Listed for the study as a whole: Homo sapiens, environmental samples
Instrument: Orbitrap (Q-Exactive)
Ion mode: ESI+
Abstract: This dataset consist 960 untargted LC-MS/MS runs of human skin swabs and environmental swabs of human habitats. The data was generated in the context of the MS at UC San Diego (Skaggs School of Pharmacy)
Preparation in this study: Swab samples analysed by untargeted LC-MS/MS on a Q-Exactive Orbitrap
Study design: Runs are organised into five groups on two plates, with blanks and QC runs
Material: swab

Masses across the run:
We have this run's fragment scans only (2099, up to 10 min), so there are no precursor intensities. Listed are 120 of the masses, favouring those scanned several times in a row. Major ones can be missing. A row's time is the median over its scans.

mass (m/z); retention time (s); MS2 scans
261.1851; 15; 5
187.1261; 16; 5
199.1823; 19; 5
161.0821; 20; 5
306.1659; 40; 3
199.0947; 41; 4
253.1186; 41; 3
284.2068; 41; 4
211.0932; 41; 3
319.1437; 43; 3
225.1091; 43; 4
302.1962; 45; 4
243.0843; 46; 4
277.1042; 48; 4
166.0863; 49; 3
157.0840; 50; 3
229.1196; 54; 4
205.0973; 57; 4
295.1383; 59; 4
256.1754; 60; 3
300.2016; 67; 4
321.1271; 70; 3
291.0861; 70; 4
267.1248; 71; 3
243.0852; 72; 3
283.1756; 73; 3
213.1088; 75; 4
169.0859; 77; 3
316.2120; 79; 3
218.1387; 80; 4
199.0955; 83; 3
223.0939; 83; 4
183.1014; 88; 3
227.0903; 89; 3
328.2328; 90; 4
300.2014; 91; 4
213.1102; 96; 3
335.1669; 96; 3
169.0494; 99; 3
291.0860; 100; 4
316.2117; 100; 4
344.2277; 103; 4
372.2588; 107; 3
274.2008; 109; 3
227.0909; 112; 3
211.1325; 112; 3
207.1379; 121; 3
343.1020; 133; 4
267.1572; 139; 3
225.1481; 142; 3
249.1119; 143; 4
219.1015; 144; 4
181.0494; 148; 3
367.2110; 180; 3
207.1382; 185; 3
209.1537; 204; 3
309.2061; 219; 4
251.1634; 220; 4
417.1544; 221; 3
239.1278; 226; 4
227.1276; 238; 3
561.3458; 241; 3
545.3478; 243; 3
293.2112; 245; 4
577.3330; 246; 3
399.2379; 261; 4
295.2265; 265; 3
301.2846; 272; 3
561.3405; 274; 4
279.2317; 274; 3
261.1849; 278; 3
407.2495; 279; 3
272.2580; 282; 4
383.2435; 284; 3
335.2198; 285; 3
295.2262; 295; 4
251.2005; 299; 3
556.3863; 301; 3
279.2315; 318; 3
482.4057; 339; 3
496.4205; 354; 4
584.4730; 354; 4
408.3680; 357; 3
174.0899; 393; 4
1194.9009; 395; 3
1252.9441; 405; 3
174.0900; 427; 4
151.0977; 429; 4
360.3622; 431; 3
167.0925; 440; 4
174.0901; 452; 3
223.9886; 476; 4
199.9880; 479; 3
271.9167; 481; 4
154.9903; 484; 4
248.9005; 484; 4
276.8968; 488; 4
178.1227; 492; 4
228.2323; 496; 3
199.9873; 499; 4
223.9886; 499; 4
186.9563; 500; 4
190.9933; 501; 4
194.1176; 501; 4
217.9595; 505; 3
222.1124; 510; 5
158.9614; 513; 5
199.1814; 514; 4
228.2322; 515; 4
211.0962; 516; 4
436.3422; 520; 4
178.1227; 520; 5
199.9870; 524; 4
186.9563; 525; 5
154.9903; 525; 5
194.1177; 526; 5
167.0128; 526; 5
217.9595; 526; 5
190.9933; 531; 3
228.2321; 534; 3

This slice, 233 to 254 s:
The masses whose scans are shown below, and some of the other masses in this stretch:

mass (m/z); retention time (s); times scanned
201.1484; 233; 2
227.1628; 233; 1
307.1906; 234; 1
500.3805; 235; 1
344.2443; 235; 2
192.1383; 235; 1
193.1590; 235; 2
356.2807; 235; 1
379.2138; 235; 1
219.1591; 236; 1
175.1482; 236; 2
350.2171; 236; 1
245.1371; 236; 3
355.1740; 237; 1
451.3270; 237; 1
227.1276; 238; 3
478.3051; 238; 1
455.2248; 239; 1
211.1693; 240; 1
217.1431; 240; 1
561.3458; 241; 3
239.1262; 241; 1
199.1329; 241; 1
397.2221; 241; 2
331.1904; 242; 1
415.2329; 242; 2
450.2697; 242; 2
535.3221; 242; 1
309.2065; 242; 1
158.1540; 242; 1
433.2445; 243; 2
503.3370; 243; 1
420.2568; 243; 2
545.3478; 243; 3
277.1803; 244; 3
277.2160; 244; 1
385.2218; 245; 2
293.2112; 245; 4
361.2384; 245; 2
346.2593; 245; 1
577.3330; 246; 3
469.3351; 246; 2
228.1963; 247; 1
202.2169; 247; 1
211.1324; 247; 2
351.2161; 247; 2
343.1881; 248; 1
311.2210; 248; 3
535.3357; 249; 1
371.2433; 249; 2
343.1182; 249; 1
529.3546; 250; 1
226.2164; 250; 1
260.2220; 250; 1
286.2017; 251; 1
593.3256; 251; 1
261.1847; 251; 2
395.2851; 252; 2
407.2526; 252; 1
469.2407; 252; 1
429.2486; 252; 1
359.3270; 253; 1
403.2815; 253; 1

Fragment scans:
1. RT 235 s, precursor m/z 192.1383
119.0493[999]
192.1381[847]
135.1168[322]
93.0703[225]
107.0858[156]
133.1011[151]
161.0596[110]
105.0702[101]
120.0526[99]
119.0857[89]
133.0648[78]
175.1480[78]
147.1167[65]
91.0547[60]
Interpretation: The ion is C12H18NO+.
Annotated peaks: 91.0547 C7H7+; 93.0703 C7H9+; 105.0702 C8H9+; 107.0858 C8H11+; 119.0493 C8H7O+; 119.0857 C9H11+; 133.0648 C9H9O+; 133.1011 C10H13+; 135.1168 C10H15+; 147.1167 C11H15+; 192.1381 C12H18NO+ precursor

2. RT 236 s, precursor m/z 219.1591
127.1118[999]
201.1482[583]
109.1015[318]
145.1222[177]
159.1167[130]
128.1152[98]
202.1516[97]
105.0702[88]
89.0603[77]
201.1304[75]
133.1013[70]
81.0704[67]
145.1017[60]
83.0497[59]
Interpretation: C11H23O4+; most likely C11H22O4 as [M+H]+. No structure assigned. Class: Glycerolipids.
Annotated peaks: 81.0704 C6H9+; 83.0497 C5H7O+; 89.0603 C4H9O2+; 105.0702 C8H9+; 109.1015 C8H13+; 127.1118 C8H15O+; 133.1013 C10H13+; 145.1222 C8H17O2+; 201.1482 C11H21O3+

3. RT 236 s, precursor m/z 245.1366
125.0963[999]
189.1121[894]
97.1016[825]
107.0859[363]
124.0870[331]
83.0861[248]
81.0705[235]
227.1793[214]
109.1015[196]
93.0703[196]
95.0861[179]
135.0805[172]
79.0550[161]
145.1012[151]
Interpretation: By mass alone: 145.1012 C11H13+, 125.0963 C8H13O+, 124.0870 C6H10N3+, 109.1015 C8H13+, 107.0859 C8H11+, 95.0861 C7H11+, 93.0703 C7H9+, 83.0861 C6H11+, 81.0705 C6H9+, 79.0550 C6H7+. No confident formula. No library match.

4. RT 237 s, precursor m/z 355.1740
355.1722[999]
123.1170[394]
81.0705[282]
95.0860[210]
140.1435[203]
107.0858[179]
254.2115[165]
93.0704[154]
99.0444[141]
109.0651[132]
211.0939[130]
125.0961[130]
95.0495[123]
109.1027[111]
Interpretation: By mass alone: 140.1435 C9H18N+, 123.1170 C9H15+, 109.0651 C7H9O+, 107.0858 C8H11+, 99.0444 C5H7O2+, 95.0860 C7H11+, 95.0495 C6H7O+, 93.0704 C7H9+, 81.0705 C6H9+. No confident formula. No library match.

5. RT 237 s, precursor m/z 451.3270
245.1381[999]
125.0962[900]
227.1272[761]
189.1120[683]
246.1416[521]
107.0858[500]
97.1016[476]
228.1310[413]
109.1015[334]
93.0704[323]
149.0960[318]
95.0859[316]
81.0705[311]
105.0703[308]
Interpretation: Formula candidates: C23H47O8+, score 0.71. The first would be C23H46O8 as [M+H]+. If C23H47O8+: fragments: 245.1381 C12H21O5+, 227.1272 C12H19O4+, 189.1120 C9H17O4+, 149.0960 C10H13O+, 125.0962 C8H13O+, 109.1015 C8H13+, 107.0858 C8H11+, 105.0703 C8H9+, 97.1016 C7H13+, 95.0859 C7H11+, 93.0704 C7H9+, 81.0705 C6H9+. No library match.

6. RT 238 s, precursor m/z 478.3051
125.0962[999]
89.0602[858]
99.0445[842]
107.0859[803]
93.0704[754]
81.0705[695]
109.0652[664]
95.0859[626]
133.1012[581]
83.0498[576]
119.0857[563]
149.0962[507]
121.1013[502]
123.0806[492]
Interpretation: By mass alone: 133.1012 C10H13+, 121.1013 C9H13+, 119.0857 C9H11+, 109.0652 C7H9O+, 107.0859 C8H11+, 99.0445 C5H7O2+, 95.0859 C7H11+, 93.0704 C7H9+, 89.0602 C4H9O2+, 83.0498 C5H7O+, 81.0705 C6H9+. Possible markers: 89.0602 (polyethylene glycol unit). No confident formula. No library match.

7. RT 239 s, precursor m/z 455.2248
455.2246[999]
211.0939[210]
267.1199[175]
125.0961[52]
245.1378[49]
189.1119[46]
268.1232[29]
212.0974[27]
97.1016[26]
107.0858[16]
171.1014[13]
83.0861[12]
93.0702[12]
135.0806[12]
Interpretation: Best ion formula, uncertain: C21H36NaO9+.
Annotated peaks: 83.0861 C6H11+; 93.0702 C7H9+; 97.1016 C7H13+; 107.0858 C8H11+; 125.0961 C8H13O+; 135.0806 C9H11O+; 171.1014 C9H15O3+; 189.1119 C9H17O4+; 211.0939 C9H16NaO4+; 245.1378 C12H21O5+; 267.1199 C12H20NaO5+; 455.2246 C21H36NaO9+ precursor

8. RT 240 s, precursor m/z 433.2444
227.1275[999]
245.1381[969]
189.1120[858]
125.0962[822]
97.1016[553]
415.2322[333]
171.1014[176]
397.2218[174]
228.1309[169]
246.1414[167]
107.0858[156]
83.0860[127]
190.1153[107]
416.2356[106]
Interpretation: Best ion formula, uncertain: C21H37O9+.
Annotated peaks: 83.0860 C6H11+; 97.1016 C7H13+; 107.0858 C8H11+; 125.0962 C8H13O+; 171.1014 C9H15O3+; 189.1120 C9H17O4+; 227.1275 C12H19O4+; 245.1381 C12H21O5+; 397.2218 C21H33O7+; 415.2322 C21H35O8+

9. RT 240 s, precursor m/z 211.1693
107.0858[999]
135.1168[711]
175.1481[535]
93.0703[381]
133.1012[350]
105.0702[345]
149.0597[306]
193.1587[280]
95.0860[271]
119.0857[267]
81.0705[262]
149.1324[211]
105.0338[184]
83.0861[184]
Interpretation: C13H23O2+; most likely C13H22O2 as [M+H]+. No structure assigned.
Annotated peaks: 81.0705 C6H9+; 83.0861 C6H11+; 93.0703 C7H9+; 95.0860 C7H11+; 105.0702 C8H9+; 107.0858 C8H11+; 133.1012 C10H13+; 135.1168 C10H15+; 149.1324 C11H17+; 175.1481 C13H19+; 193.1587 C13H21O+
Structure candidates for C13H22O2 [M+H]+, most likely first: CC(=O)CCC=C(C)CCC(=O)C(C)C (in silico): 0.09; C=C1CCC(O)C(C)(C)C1CCC(C)=O: 0.07; 4-(4-hydroxy-2,6,6-trimethylcyclohexen-1-yl)butan-2-one, CC(=O)CCC1=C(C)CC(O)CC1(C)C: 0.04; not listed: 0.80

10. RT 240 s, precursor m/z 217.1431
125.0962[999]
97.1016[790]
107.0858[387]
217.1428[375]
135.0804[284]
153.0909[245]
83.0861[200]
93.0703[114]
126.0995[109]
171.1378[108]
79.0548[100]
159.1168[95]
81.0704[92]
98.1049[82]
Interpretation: Tentatively azelaic acid monoethyl ester, CCOC(=O)CCCCCCCC(=O)O (C11H20O4, [M+H]+).
Annotated peaks: 79.0548 C6H7+; 81.0704 C6H9+; 83.0861 C6H11+; 93.0703 C7H9+; 97.1016 C7H13+; 107.0858 C8H11+; 125.0962 C8H13O+; 135.0804 C9H11O+; 153.0909 C9H13O2+; 171.1378 C10H19O2+; 217.1428 C11H21O4+ precursor
Structure candidates for C11H20O4 [M+H]+, most likely first: azelaic acid monoethyl ester, CCOC(=O)CCCCCCCC(=O)O: 0.55; Undecanedioic acid, O=C(O)CCCCCCCCCC(=O)O: 0.03; not listed: 0.42

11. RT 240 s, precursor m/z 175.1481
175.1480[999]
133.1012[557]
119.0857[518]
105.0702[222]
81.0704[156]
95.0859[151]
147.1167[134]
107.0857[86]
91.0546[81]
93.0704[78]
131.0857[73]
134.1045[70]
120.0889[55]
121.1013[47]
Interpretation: Elutes with scan 9, and the two masses fit one molecule, C13H22O2, as [M+H]+ there and [M+H-2H2O]+ here. That would make the ion C13H19+.
Annotated peaks: 81.0704 C6H9+; 91.0546 C7H7+; 93.0704 C7H9+; 95.0859 C7H11+; 105.0702 C8H9+; 107.0857 C8H11+; 119.0857 C9H11+; 121.1013 C9H13+; 131.0857 C10H11+; 133.1012 C10H13+; 147.1167 C11H15+; 175.1480 C13H19+ precursor

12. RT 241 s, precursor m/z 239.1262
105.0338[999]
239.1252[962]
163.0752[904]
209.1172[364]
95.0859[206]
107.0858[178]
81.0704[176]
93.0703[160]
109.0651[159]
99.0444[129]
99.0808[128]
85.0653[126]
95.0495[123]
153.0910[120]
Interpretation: Mass differences fit CH2O to 209.1172. By mass alone: 109.0651 C7H9O+, 107.0858 C8H11+, 99.0808 C6H11O+, 99.0444 C5H7O2+, 95.0859 C7H11+, 95.0495 C6H7O+, 93.0703 C7H9+, 85.0653 C5H9O+, 81.0704 C6H9+. No confident formula. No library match.

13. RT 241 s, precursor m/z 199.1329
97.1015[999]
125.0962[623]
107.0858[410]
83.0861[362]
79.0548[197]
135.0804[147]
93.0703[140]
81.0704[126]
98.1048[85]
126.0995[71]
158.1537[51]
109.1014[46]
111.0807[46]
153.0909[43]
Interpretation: Comes out with scan 10, and the two masses fit one molecule, C11H20O4, as [M+H]+ there and [M+H-H2O]+ here. That would make the ion C11H19O3+.
Annotated peaks: 79.0548 C6H7+; 81.0704 C6H9+; 83.0861 C6H11+; 93.0703 C7H9+; 97.1015 C7H13+; 107.0858 C8H11+; 109.1014 C8H13+; 111.0807 C7H11O+; 125.0962 C8H13O+; 135.0804 C9H11O+; 153.0909 C9H13O2+
Structure candidates for C11H20O4 [M+H-H2O]+, most likely first: azelaic acid monoethyl ester, CCOC(=O)CCCCCCCC(=O)O: 0.16; not listed: 0.84

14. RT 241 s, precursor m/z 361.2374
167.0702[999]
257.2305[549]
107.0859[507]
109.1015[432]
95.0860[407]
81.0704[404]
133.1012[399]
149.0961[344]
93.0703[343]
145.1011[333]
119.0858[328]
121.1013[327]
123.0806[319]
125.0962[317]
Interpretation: The ion is C22H33O4+.
Annotated peaks: 81.0704 C6H9+; 93.0703 C7H9+; 95.0860 C7H11+; 107.0859 C8H11+; 109.1015 C8H13+; 119.0858 C9H11+; 121.1013 C9H13+; 123.0806 C8H11O+; 125.0962 C8H13O+; 133.1012 C10H13+; 145.1011 C11H13+; 149.0961 C10H13O+; 167.0702 C9H11O3+

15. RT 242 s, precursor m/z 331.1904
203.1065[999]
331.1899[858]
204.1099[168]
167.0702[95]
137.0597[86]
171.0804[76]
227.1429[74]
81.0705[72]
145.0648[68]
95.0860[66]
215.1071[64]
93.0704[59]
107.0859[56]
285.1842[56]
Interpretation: The ion is C20H27O4+. Class: Prenol lipids.
Annotated peaks: 81.0705 C6H9+; 93.0704 C7H9+; 95.0860 C7H11+; 107.0859 C8H11+; 137.0597 C8H9O2+; 145.0648 C10H9O+; 167.0702 C9H11O3+; 171.0804 C12H11O+; 203.1065 C13H15O2+; 215.1071 C14H15O2+; 227.1429 C16H19O+; 285.1842 C19H25O2+; 331.1899 C20H27O4+ precursor

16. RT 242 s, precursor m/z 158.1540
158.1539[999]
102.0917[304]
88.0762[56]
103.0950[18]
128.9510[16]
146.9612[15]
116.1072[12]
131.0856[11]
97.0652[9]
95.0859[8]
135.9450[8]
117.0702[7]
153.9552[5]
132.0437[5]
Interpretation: C9H20NO+; most likely C9H19NO as [M+H]+. No structure assigned.
Annotated peaks: 88.0762 C4H10NO+; 102.0917 C5H12NO+; 116.1072 C6H14NO+; 158.1539 C9H20NO+ precursor

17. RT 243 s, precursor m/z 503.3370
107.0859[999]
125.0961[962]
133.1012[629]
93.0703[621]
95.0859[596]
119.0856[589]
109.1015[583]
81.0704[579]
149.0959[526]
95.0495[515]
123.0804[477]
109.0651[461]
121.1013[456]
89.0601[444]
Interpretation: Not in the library, but it fragments like Enoxolone (CC1(C(=O)O)CCC2(C)CCC3(C)C(=C2C1)CC(=O)C1C2(C)CCC(O)C(C)(C)C2CCC13C) offset by +31.9898 = +O2. So [M+H]+ of C30H46O6. The formula is firmer than the structure.
Annotated peaks: 81.0704 C6H9+; 93.0703 C7H9+; 95.0495 C6H7O+; 95.0859 C7H11+; 107.0859 C8H11+; 109.0651 C7H9O+; 109.1015 C8H13+; 119.0856 C9H11+; 121.1013 C9H13+; 123.0804 C8H11O+; 133.1012 C10H13+; 149.0959 C10H13O+

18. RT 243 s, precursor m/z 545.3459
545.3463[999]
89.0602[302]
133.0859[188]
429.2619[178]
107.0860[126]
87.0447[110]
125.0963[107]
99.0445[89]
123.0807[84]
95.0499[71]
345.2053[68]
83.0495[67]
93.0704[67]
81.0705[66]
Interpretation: Formula candidates: C32H49O7+, score 0.72. If C32H49O7+: assigned product ions: 429.2619 C26H37O5+, 345.2053 C21H29O4+, 125.0963 C8H13O+, 123.0807 C8H11O+, 107.0860 C8H11+, 99.0445 C5H7O2+, 95.0499 C6H7O+, 93.0704 C7H9+, 87.0447 C4H7O2+, 83.0495 C5H7O+, 81.0705 C6H9+. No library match.

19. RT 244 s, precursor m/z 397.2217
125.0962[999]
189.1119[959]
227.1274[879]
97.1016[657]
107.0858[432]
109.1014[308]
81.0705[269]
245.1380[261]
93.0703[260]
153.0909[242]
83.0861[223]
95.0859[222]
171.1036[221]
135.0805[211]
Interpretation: Formula candidates: C21H33O7+, score 0.83. If C21H33O7+: assigned product ions: 245.1380 C12H21O5+, 227.1274 C12H19O4+, 189.1119 C9H17O4+, 153.0909 C9H13O2+, 135.0805 C9H11O+, 125.0962 C8H13O+, 109.1014 C8H13+, 107.0858 C8H11+, 97.1016 C7H13+, 95.0859 C7H11+, 93.0703 C7H9+, 83.0861 C6H11+, 81.0705 C6H9+. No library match.

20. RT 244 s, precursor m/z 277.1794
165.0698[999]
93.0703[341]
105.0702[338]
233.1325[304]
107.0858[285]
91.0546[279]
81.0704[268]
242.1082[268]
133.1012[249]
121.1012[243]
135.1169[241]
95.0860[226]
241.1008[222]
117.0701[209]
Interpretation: C17H25O3+; most likely C17H24O3 as [M+H]+. No structure assigned.
Annotated peaks: 81.0704 C6H9+; 91.0546 C7H7+; 93.0703 C7H9+; 95.0860 C7H11+; 105.0702 C8H9+; 107.0858 C8H11+; 117.0701 C9H9+; 121.1012 C9H13+; 133.1012 C10H13+; 135.1169 C10H15+

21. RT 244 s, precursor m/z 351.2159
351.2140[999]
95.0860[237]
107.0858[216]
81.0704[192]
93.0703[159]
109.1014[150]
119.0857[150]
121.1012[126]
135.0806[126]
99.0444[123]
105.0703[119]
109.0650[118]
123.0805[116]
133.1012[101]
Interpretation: Best ion formula, uncertain: C18H32NaO5+.
Annotated peaks: 81.0704 C6H9+; 93.0703 C7H9+; 95.0860 C7H11+; 99.0444 C5H7O2+; 105.0703 C8H9+; 107.0858 C8H11+; 109.0650 C7H9O+; 109.1014 C8H13+; 119.0857 C9H11+; 121.1012 C9H13+; 123.0805 C8H11O+; 133.1012 C10H13+; 135.0806 C9H11O+; 351.2140 C18H32NaO5+ precursor

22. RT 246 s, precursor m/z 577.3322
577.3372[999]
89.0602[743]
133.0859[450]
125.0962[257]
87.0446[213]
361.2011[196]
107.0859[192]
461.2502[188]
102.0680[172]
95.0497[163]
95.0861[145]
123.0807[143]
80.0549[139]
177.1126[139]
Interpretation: By mass alone: 123.0807 C8H11O+, 107.0859 C8H11+, 95.0861 C7H11+, 95.0497 C6H7O+, 89.0602 C4H9O2+, 87.0446 C4H7O2+. Possible markers: 89.0602 (polyethylene glycol unit). Formula candidates: C27H49N2O11+, score 0.13. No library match.

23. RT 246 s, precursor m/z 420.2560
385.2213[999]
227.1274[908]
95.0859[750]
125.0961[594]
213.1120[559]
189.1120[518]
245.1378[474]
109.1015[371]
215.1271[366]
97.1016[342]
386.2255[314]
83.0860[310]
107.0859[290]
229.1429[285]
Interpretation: Best ion formula, uncertain: C20H38NO8+.
Annotated peaks: 83.0860 C6H11+; 95.0859 C7H11+; 97.1016 C7H13+; 107.0859 C8H11+; 109.1015 C8H13+; 125.0961 C8H13O+; 189.1120 C9H17O4+; 213.1120 C11H17O4+; 215.1271 C11H19O4+; 227.1274 C12H19O4+; 229.1429 C12H21O4+; 245.1378 C12H21O5+; 385.2213 C20H33O7+

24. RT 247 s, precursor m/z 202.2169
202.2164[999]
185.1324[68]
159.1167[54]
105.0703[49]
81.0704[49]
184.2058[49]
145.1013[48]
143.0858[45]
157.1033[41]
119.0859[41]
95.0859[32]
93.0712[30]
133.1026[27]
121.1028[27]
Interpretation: Mass differences fit H2O to 184.2058. No confident formula. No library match.

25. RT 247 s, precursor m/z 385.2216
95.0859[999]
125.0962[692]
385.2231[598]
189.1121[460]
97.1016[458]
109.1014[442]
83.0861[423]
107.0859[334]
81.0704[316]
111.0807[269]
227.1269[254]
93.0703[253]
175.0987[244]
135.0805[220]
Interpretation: Best ion formula, uncertain: C20H33O7+. This ion alone may not settle the call.
Annotated peaks: 81.0704 C6H9+; 83.0861 C6H11+; 93.0703 C7H9+; 95.0859 C7H11+; 97.1016 C7H13+; 107.0859 C8H11+; 109.1014 C8H13+; 111.0807 C7H11O+; 125.0962 C8H13O+; 135.0805 C9H11O+; 189.1121 C9H17O4+; 227.1269 C12H19O4+; 385.2231 C20H33O7+ precursor

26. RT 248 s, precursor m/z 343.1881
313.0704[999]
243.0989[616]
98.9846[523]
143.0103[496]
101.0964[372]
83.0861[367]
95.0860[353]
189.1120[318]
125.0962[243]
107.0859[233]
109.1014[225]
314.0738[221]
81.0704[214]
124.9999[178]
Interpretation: The ion is C19H28NaO4+. This ion alone may not settle the call.
Annotated peaks: 81.0704 C6H9+; 83.0861 C6H11+; 95.0860 C7H11+; 101.0964 C6H13O+; 107.0859 C8H11+; 109.1014 C8H13+; 125.0962 C8H13O+; 143.0103 C7H4NaO2+; 189.1120 C9H17O4+; 243.0989 C13H16NaO3+

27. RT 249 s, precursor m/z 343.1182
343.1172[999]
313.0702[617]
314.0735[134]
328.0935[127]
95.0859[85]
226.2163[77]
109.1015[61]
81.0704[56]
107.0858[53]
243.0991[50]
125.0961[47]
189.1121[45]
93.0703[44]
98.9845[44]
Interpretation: C19H19O6+; most likely C19H18O6 as [M+H]+. No structure assigned.
Annotated peaks: 81.0704 C6H9+; 93.0703 C7H9+; 95.0859 C7H11+; 107.0858 C8H11+; 109.1015 C8H13+; 125.0961 C8H13O+; 313.0702 C17H13O6+; 328.0935 C18H16O6+•; 343.1172 C19H19O6+ precursor

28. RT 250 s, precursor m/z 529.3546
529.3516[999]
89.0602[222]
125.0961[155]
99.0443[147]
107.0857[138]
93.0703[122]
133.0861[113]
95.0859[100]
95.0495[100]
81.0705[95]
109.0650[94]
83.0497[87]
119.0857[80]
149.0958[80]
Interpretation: By mass alone: 133.0861 C6H13O3+, 119.0857 C9H11+, 109.0650 C7H9O+, 107.0857 C8H11+, 99.0443 C5H7O2+, 95.0859 C7H11+, 95.0495 C6H7O+, 93.0703 C7H9+, 89.0602 C4H9O2+, 83.0497 C5H7O+, 81.0705 C6H9+. Possible markers: 133.0861 (polyethylene glycol unit), 89.0602 (polyethylene glycol unit). No confident formula. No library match. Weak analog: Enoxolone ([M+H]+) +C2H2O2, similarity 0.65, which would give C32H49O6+.

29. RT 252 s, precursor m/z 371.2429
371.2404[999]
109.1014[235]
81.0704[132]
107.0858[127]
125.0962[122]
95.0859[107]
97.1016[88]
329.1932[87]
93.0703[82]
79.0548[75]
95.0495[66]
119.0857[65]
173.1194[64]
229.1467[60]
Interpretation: By mass alone: 119.0857 C9H11+, 109.1014 C8H13+, 107.0858 C8H11+, 97.1016 C7H13+, 95.0859 C7H11+, 95.0495 C6H7O+, 93.0703 C7H9+, 81.0704 C6H9+, 79.0548 C6H7+. No confident formula. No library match.

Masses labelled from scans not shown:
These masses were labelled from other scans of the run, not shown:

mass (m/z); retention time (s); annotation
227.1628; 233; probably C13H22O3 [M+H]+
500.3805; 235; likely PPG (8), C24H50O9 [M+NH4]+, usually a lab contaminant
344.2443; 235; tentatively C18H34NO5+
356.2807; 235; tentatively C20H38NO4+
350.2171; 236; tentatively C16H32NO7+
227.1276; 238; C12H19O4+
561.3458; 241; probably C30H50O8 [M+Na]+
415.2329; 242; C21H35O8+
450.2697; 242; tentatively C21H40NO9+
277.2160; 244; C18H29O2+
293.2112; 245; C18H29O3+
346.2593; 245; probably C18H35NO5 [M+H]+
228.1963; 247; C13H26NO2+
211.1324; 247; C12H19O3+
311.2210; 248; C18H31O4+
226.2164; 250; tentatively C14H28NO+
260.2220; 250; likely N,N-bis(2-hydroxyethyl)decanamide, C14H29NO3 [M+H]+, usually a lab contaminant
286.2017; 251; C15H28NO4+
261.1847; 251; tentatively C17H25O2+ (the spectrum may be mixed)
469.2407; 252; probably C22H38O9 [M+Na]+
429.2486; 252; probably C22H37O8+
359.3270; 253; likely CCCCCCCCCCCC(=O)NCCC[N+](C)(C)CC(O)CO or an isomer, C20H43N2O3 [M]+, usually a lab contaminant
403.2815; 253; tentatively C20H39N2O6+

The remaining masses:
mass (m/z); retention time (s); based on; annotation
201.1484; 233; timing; probably [M+H-H2O]+ of the molecule that gives 219.1591 (C11H22O4)
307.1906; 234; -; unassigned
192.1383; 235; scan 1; C12H18NO+
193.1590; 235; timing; probably [M+H-H2O]+ of the molecule that gives 211.1693 (C13H22O2)
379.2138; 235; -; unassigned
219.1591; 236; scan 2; probably C11H22O4 [M+H]+
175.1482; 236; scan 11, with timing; probably [M+H-2H2O]+ of the molecule that gives 211.1693 (C13H22O2)
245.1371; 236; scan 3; unassigned
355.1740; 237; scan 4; unassigned
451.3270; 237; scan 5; unassigned
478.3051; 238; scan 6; unassigned
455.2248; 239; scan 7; tentatively C21H36NaO9+
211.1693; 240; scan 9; probably C13H22O2 [M+H]+
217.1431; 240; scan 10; tentatively azelaic acid monoethyl ester, C11H20O4 [M+H]+
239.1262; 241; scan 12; unassigned
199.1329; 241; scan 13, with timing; probably [M+H-H2O]+ of the molecule that gives 217.1431 (tentatively azelaic acid monoethyl ester)
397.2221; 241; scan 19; unassigned
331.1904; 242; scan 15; C20H27O4+
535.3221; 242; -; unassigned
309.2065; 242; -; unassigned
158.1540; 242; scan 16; probably C9H19NO [M+H]+
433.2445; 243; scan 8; tentatively C21H37O9+
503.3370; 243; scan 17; probably C30H46O6 [M+H]+
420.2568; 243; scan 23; tentatively C20H38NO8+
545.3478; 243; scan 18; unassigned
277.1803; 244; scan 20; probably C17H24O3 [M+H]+
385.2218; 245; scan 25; tentatively C20H33O7+
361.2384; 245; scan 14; C22H33O4+
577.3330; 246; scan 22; unassigned
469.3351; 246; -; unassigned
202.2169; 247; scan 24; unassigned
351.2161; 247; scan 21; tentatively C18H32NaO5+
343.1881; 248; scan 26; probably C19H28NaO4+
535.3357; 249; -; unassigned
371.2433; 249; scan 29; unassigned
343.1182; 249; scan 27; probably C19H18O6 [M+H]+
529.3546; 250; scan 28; unassigned
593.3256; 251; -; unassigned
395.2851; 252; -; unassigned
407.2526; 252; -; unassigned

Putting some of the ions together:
- At 236 s, 2 masses probably come from one molecule, C11H22O4: 219.1591 [M+H]+ and 201.1484 [M+H-H2O]+.
- At 240 s, 3 masses probably come from one molecule, C13H22O2: 211.1693 [M+H]+, 193.1590 [M+H-H2O]+ and 175.1482 [M+H-2H2O]+.
- At 240 s, 2 masses probably come from one molecule, tentatively azelaic acid monoethyl ester (C11H20O4): 217.1431 [M+H]+ and 199.1329 [M+H-H2O]+.